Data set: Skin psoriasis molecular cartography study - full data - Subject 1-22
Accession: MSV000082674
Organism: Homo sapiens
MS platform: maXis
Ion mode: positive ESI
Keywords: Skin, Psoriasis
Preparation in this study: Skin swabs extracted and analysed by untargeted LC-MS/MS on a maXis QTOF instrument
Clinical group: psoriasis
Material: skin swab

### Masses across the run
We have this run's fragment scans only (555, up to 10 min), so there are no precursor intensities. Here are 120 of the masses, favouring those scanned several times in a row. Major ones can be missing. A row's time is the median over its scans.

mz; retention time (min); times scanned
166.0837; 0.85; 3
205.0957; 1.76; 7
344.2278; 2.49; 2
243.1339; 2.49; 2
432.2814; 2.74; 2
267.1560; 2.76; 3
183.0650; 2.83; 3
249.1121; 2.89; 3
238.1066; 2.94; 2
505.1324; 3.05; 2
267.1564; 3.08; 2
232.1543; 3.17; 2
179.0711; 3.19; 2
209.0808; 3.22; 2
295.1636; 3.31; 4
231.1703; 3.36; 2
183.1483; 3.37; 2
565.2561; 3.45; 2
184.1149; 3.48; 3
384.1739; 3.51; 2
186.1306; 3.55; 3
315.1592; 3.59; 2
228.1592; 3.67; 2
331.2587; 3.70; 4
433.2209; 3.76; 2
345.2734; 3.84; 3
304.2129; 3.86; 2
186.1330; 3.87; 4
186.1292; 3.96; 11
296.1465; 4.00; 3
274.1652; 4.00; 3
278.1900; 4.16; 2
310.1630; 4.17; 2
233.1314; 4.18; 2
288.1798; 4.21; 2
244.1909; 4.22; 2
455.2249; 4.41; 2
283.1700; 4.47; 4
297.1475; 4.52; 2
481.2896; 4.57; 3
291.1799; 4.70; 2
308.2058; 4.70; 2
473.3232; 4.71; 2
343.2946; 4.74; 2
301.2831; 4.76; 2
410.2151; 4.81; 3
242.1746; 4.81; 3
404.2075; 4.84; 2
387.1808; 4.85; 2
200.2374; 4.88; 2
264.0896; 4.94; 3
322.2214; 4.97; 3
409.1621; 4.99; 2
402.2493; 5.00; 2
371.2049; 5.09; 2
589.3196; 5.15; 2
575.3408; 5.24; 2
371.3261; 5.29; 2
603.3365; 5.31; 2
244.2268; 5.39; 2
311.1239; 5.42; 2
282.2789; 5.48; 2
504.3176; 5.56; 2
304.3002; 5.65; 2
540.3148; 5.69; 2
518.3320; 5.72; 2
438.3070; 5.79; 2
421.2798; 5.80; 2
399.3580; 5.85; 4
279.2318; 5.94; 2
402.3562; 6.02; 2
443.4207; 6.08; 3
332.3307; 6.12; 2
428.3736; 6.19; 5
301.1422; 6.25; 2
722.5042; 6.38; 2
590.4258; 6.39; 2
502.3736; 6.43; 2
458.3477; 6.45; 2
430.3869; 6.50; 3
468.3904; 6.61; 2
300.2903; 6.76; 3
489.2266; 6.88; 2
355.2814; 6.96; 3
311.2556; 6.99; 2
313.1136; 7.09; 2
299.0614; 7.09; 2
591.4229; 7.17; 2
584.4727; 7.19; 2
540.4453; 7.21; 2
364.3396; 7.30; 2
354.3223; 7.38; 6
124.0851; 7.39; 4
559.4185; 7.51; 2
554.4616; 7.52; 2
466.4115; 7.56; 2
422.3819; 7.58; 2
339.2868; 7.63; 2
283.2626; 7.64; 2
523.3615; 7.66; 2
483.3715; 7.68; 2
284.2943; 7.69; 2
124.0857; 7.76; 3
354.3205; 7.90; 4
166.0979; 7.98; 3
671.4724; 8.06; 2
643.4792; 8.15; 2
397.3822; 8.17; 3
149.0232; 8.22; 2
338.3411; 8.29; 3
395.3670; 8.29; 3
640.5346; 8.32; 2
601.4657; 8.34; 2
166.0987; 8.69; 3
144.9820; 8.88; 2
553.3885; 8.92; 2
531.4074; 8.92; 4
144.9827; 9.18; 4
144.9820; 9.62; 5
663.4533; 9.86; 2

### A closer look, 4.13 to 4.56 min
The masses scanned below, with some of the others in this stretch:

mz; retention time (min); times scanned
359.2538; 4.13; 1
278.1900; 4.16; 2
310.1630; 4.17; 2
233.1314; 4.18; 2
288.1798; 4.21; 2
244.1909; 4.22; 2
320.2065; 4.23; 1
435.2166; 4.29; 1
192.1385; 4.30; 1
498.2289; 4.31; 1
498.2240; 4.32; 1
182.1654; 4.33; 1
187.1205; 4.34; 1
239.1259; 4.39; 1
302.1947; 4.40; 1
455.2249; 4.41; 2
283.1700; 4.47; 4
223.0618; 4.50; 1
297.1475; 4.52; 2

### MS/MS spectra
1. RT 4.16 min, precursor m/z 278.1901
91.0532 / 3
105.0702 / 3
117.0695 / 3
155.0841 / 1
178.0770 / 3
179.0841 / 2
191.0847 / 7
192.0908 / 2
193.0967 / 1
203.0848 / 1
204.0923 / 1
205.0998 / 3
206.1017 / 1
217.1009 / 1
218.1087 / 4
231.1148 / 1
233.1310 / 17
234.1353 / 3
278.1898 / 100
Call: The ion is C20H24N+. Confidence 1.00. Likely class: Dibenzocycloheptenes.
Peak assignments: 91.0532 C7H7+; 105.0702 C8H9+; 117.0695 C9H9+; 178.0770 C14H10+•; 179.0841 C14H11+ (loss of C6H13N); 191.0847 C15H11+ (loss of C5H13N); 205.0998 C16H13+ (loss of C4H11N); 218.1087 C17H14+•; 233.1310 C18H17+ (loss of C2H7N); 278.1898 C20H24N+ precursor

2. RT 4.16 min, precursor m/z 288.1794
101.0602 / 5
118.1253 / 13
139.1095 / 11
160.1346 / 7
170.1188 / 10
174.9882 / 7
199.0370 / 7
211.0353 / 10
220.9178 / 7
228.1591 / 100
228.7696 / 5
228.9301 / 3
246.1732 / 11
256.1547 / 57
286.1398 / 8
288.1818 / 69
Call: Best ion formula, uncertain: C14H26NO5+. A better scan would help confirm this. Confidence 0.86.
Peak assignments: 101.0602 C5H9O2+; 228.1591 C12H22NO3+ (loss of C2H4O2); 256.1547 C13H22NO4+ (loss of CH4O); 288.1818 C14H26NO5+ precursor

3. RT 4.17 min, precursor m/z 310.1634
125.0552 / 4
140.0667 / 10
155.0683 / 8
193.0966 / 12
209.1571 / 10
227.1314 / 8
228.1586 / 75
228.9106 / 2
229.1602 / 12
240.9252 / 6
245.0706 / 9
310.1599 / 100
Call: C14H25NNaO5+; most likely C14H25NO5 as [M+Na]+. No structure assigned. This ion alone may not settle the call. Confidence 0.90.
Peak assignments: 155.0683 C6H12NaO3+; 310.1599 C14H25NNaO5+ precursor

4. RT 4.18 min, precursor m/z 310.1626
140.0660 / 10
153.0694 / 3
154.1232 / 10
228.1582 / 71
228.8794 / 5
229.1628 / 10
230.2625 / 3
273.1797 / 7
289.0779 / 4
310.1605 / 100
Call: Best ion formula, uncertain: C14H25NNaO5+. Confidence 0.52.
Peak assignments: 153.0694 C12H9+; 154.1232 C9H16NO+; 310.1605 C14H25NNaO5+ precursor

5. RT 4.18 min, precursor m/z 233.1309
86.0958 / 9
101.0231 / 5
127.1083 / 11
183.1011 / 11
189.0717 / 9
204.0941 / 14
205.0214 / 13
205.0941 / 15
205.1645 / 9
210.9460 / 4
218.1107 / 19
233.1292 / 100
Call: By mass alone: 86.0958 C5H12N+. Often a marker: 86.0958 (leucine or isoleucine immonium); isomers are possible.

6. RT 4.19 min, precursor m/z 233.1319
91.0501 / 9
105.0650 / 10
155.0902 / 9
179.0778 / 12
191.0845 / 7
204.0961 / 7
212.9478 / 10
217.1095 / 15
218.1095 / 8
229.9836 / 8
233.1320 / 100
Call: The ion is C18H17+. A better scan would help confirm this.

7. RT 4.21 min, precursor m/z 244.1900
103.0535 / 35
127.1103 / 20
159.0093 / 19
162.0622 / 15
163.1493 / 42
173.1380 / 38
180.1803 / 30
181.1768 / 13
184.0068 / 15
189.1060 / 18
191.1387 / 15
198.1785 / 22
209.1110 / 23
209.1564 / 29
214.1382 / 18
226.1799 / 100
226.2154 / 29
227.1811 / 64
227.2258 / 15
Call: C13H26NO3+; most likely C13H25NO3 as [M+H]+. No structure assigned. Much of the strong signal is not assigned to this ion.

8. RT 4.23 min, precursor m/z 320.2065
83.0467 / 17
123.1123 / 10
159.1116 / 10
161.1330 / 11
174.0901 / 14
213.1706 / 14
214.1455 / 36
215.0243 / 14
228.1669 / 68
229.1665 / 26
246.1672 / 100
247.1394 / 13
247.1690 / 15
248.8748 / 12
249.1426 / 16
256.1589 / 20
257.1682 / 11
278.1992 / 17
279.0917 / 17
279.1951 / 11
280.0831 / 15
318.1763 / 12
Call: By mass alone: 161.1330 C12H17+.

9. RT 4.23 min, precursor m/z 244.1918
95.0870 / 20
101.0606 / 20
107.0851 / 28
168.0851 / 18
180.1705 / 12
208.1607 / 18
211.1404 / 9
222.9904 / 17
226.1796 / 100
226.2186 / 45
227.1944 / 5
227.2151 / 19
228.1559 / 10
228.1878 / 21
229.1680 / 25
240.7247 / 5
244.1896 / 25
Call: C13H26NO3+; most likely C13H25NO3 as [M+H]+. No structure assigned.

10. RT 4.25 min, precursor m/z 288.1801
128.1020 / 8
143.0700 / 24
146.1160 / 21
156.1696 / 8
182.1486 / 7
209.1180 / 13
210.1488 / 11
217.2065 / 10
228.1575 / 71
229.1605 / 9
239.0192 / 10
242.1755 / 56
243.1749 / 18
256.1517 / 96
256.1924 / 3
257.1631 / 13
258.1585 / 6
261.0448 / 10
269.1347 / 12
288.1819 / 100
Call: Appears at about the same time as scan 3, and together they fit one molecule, C14H25NO5, as [M+Na]+ there and [M+H]+ here. The ion is then C14H26NO5+.
Peak assignments: 143.0700 C7H11O3+; 209.1180 C12H17O3+; 210.1488 C12H20NO2+ (loss of C2H6O3); 228.1575 C12H22NO3+ (loss of C2H4O2); 242.1755 C13H24NO3+ (loss of CH2O2); 288.1819 C14H26NO5+ precursor

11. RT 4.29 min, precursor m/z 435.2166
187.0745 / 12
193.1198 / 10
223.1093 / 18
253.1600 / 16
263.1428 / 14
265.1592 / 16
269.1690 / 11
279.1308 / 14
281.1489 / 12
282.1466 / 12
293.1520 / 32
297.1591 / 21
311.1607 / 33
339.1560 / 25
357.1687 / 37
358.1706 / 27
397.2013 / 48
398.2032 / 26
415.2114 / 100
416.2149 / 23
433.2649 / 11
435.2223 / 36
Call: Likely Triamcinolone acetonide, CC1(C)OC2CC3C4CC=C5CC(=O)C=CC5(C)C4(F)C(O)CC3(C)C2(C(=O)CO)O1 or a close isomer (C24H31FO6, [M+H]+). A better scan would help confirm this. Confidence 0.76.
Structure candidates for C24H31FO6 [M+H]+, most likely first: Triamcinolone acetonide, CC1(C)OC2CC3C4CC=C5CC(=O)C=CC5(C)C4(F)C(O)CC3(C)C2(C(=O)CO)O1: 40%; CC1(C)OC2CC3C4CCC5=CCC(=O)C6OC(CC3(C)C2(C(=O)CO)O1)C4(F)C56C: 5%; CC1(C)OC2CC3C4CCC56C=CC(=O)C5C6(C)C4(F)C(O)CC3(C)C2(C(=O)CO)O1: 3%; not listed: 52%
Peak assignments: 187.0745 C12H11O2+; 263.1428 C16H20FO2+; 269.1690 C19H22F+; 415.2114 C24H31O6+ (loss of HF); 435.2223 C24H32FO6+ precursor

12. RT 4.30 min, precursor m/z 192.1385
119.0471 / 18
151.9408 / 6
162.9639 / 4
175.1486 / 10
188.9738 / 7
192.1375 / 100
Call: The ion is C12H18NO+.

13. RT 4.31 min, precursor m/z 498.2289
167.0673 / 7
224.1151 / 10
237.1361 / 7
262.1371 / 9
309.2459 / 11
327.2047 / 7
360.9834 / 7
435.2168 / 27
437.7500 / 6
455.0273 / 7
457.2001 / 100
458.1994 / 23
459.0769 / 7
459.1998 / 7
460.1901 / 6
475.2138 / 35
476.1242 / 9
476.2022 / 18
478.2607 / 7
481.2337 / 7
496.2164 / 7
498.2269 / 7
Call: Best ion formula, uncertain: C32H28N5O+. Confidence 0.69.
Peak assignments: 457.2001 C30H25N4O+ (loss of C2H3N); 458.1994 C29H24N5O+ (loss of C3H4); 498.2269 C32H28N5O+ precursor

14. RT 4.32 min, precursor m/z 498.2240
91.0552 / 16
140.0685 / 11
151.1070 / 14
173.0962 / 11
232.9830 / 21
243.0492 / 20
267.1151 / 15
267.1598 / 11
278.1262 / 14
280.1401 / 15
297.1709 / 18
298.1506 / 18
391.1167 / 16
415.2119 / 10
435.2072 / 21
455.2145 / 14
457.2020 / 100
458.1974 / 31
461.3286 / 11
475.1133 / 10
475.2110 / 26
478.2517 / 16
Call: By mass alone: 151.1070 C5H15N2O3+, 91.0552 C7H7+. Often a marker: 91.0552 (benzyl or tropylium); isomers are possible.

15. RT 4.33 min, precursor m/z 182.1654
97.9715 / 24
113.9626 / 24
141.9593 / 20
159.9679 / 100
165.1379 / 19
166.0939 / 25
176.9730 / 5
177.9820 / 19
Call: Best ion formula, uncertain: C10H20N3+. A better scan would help confirm this. Much of the strong signal is not assigned to this ion.

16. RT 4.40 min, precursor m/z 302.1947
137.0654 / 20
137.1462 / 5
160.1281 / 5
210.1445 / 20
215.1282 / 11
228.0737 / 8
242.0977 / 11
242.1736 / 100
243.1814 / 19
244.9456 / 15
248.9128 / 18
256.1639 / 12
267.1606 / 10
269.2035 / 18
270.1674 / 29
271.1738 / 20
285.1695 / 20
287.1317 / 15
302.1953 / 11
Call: Best ion formula, uncertain: C15H28NO5+. A better scan would help confirm this.

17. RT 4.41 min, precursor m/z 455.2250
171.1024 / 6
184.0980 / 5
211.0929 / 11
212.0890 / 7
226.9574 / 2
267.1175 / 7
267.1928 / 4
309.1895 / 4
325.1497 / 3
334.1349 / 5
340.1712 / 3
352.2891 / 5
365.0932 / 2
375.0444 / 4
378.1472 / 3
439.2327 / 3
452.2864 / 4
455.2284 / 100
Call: Best ion formula, uncertain: C21H36NaO9+.
Peak assignments: 171.1024 C9H15O3+; 211.0929 C9H16NaO4+; 267.1928 C14H28NaO3+; 309.1895 C14H29O7+; 325.1497 C13H25O9+; 455.2284 C21H36NaO9+ precursor

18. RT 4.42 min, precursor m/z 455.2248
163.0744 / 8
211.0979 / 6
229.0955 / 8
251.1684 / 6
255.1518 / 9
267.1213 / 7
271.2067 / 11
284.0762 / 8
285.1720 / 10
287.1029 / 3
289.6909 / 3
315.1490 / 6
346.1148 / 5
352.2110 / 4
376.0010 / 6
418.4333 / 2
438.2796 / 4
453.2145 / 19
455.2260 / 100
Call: Best ion formula, uncertain: C21H36NaO9+. This ion alone may not settle the call.

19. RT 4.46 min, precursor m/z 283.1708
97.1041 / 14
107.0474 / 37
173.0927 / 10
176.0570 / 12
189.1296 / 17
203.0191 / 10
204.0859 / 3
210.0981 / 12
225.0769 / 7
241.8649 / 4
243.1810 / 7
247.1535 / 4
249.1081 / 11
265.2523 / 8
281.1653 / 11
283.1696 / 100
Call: Best ion formula, uncertain: C19H23O2+. A better scan would help confirm this. Much of the strong signal is not assigned to this ion.

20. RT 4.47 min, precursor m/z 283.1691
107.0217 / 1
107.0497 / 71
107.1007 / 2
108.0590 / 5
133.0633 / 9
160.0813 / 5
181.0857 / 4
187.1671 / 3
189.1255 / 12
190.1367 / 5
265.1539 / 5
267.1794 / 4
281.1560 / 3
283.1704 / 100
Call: The ion is C19H23O2+. A better scan would help confirm this. Confidence 0.95.
Structure candidates for C19H22O2 [M+H]+, most likely first: 1-(4-hydroxyphenyl)-7-phenylheptan-3-one, O=C(CCCCc1ccccc1)CCc1ccc(O)cc1: 14%; not listed: 86%
Peak assignments: 107.0497 C7H7O+; 283.1704 C19H23O2+ precursor

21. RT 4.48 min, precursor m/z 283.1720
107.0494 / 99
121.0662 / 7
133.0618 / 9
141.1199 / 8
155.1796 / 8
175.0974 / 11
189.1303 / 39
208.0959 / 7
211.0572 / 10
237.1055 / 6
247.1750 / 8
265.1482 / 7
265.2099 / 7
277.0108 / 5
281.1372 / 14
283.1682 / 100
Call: By mass alone: 155.1796 C11H23+. Tentative formulas, best first: C16H27O2S+, score 0.08.

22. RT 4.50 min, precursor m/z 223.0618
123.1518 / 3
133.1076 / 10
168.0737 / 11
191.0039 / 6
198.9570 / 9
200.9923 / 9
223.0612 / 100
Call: Best ion formula, uncertain: C11H11O5+. A better scan would help confirm this.

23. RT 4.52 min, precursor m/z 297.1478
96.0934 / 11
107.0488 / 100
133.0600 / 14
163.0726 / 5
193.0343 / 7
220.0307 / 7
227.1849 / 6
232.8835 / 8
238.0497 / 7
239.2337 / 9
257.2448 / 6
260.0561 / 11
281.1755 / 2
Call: C19H21O3+; most likely C19H20O3 as [M+H]+. No structure assigned. Confidence 0.81.
Structure candidates for C19H20O3 [M+H]+, most likely first: Platyphyllenone, O=C(C=CCCc1ccc(O)cc1)CCc1ccc(O)cc1: 38%; not listed: 62%
Peak assignments: 107.0488 C7H7O+

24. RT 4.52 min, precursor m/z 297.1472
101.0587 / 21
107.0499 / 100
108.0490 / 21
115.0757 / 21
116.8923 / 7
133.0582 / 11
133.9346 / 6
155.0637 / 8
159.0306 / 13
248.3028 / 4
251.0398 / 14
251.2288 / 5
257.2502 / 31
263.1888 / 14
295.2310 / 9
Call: Best ion formula, uncertain: C19H21O3+. Confidence 0.81.
Structure candidates for C19H20O3 [M+H]+, most likely first: Platyphyllenone, O=C(C=CCCc1ccc(O)cc1)CCc1ccc(O)cc1: 18%; not listed: 82%
Peak assignments: 101.0587 C5H9O2+; 107.0499 C7H7O+; 115.0757 C6H11O2+

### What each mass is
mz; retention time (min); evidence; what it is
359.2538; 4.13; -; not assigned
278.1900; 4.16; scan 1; C20H24N+
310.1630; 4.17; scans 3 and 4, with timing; probably [M+Na]+ of the molecule that gives 288.1798 (C14H25NO5)
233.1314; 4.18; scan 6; probably C18H17+
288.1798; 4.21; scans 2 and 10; probably C14H25NO5 [M+H]+
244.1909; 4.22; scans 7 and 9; probably C13H25NO3 [M+H]+ (the spectrum may be mixed)
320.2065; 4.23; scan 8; not assigned
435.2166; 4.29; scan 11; likely Triamcinolone acetonide or an isomer, C24H31FO6 [M+H]+
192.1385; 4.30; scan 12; probably C12H18NO+
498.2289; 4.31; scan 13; tentatively C32H28N5O+
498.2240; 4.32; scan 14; not assigned
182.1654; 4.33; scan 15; tentatively C10H20N3+ (the spectrum may be mixed)
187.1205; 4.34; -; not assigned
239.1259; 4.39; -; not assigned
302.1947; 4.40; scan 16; tentatively C15H28NO5+
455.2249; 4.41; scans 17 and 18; tentatively C21H36NaO9+
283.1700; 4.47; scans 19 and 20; tentatively C19H23O2+ (the spectrum may be mixed)
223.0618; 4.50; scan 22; tentatively C11H11O5+
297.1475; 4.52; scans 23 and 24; probably C19H20O3 [M+H]+

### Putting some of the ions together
- At 4.21 min, 2 masses probably come from one molecule, C14H25NO5: 288.1798 [M+H]+ and 310.1630 [M+Na]+.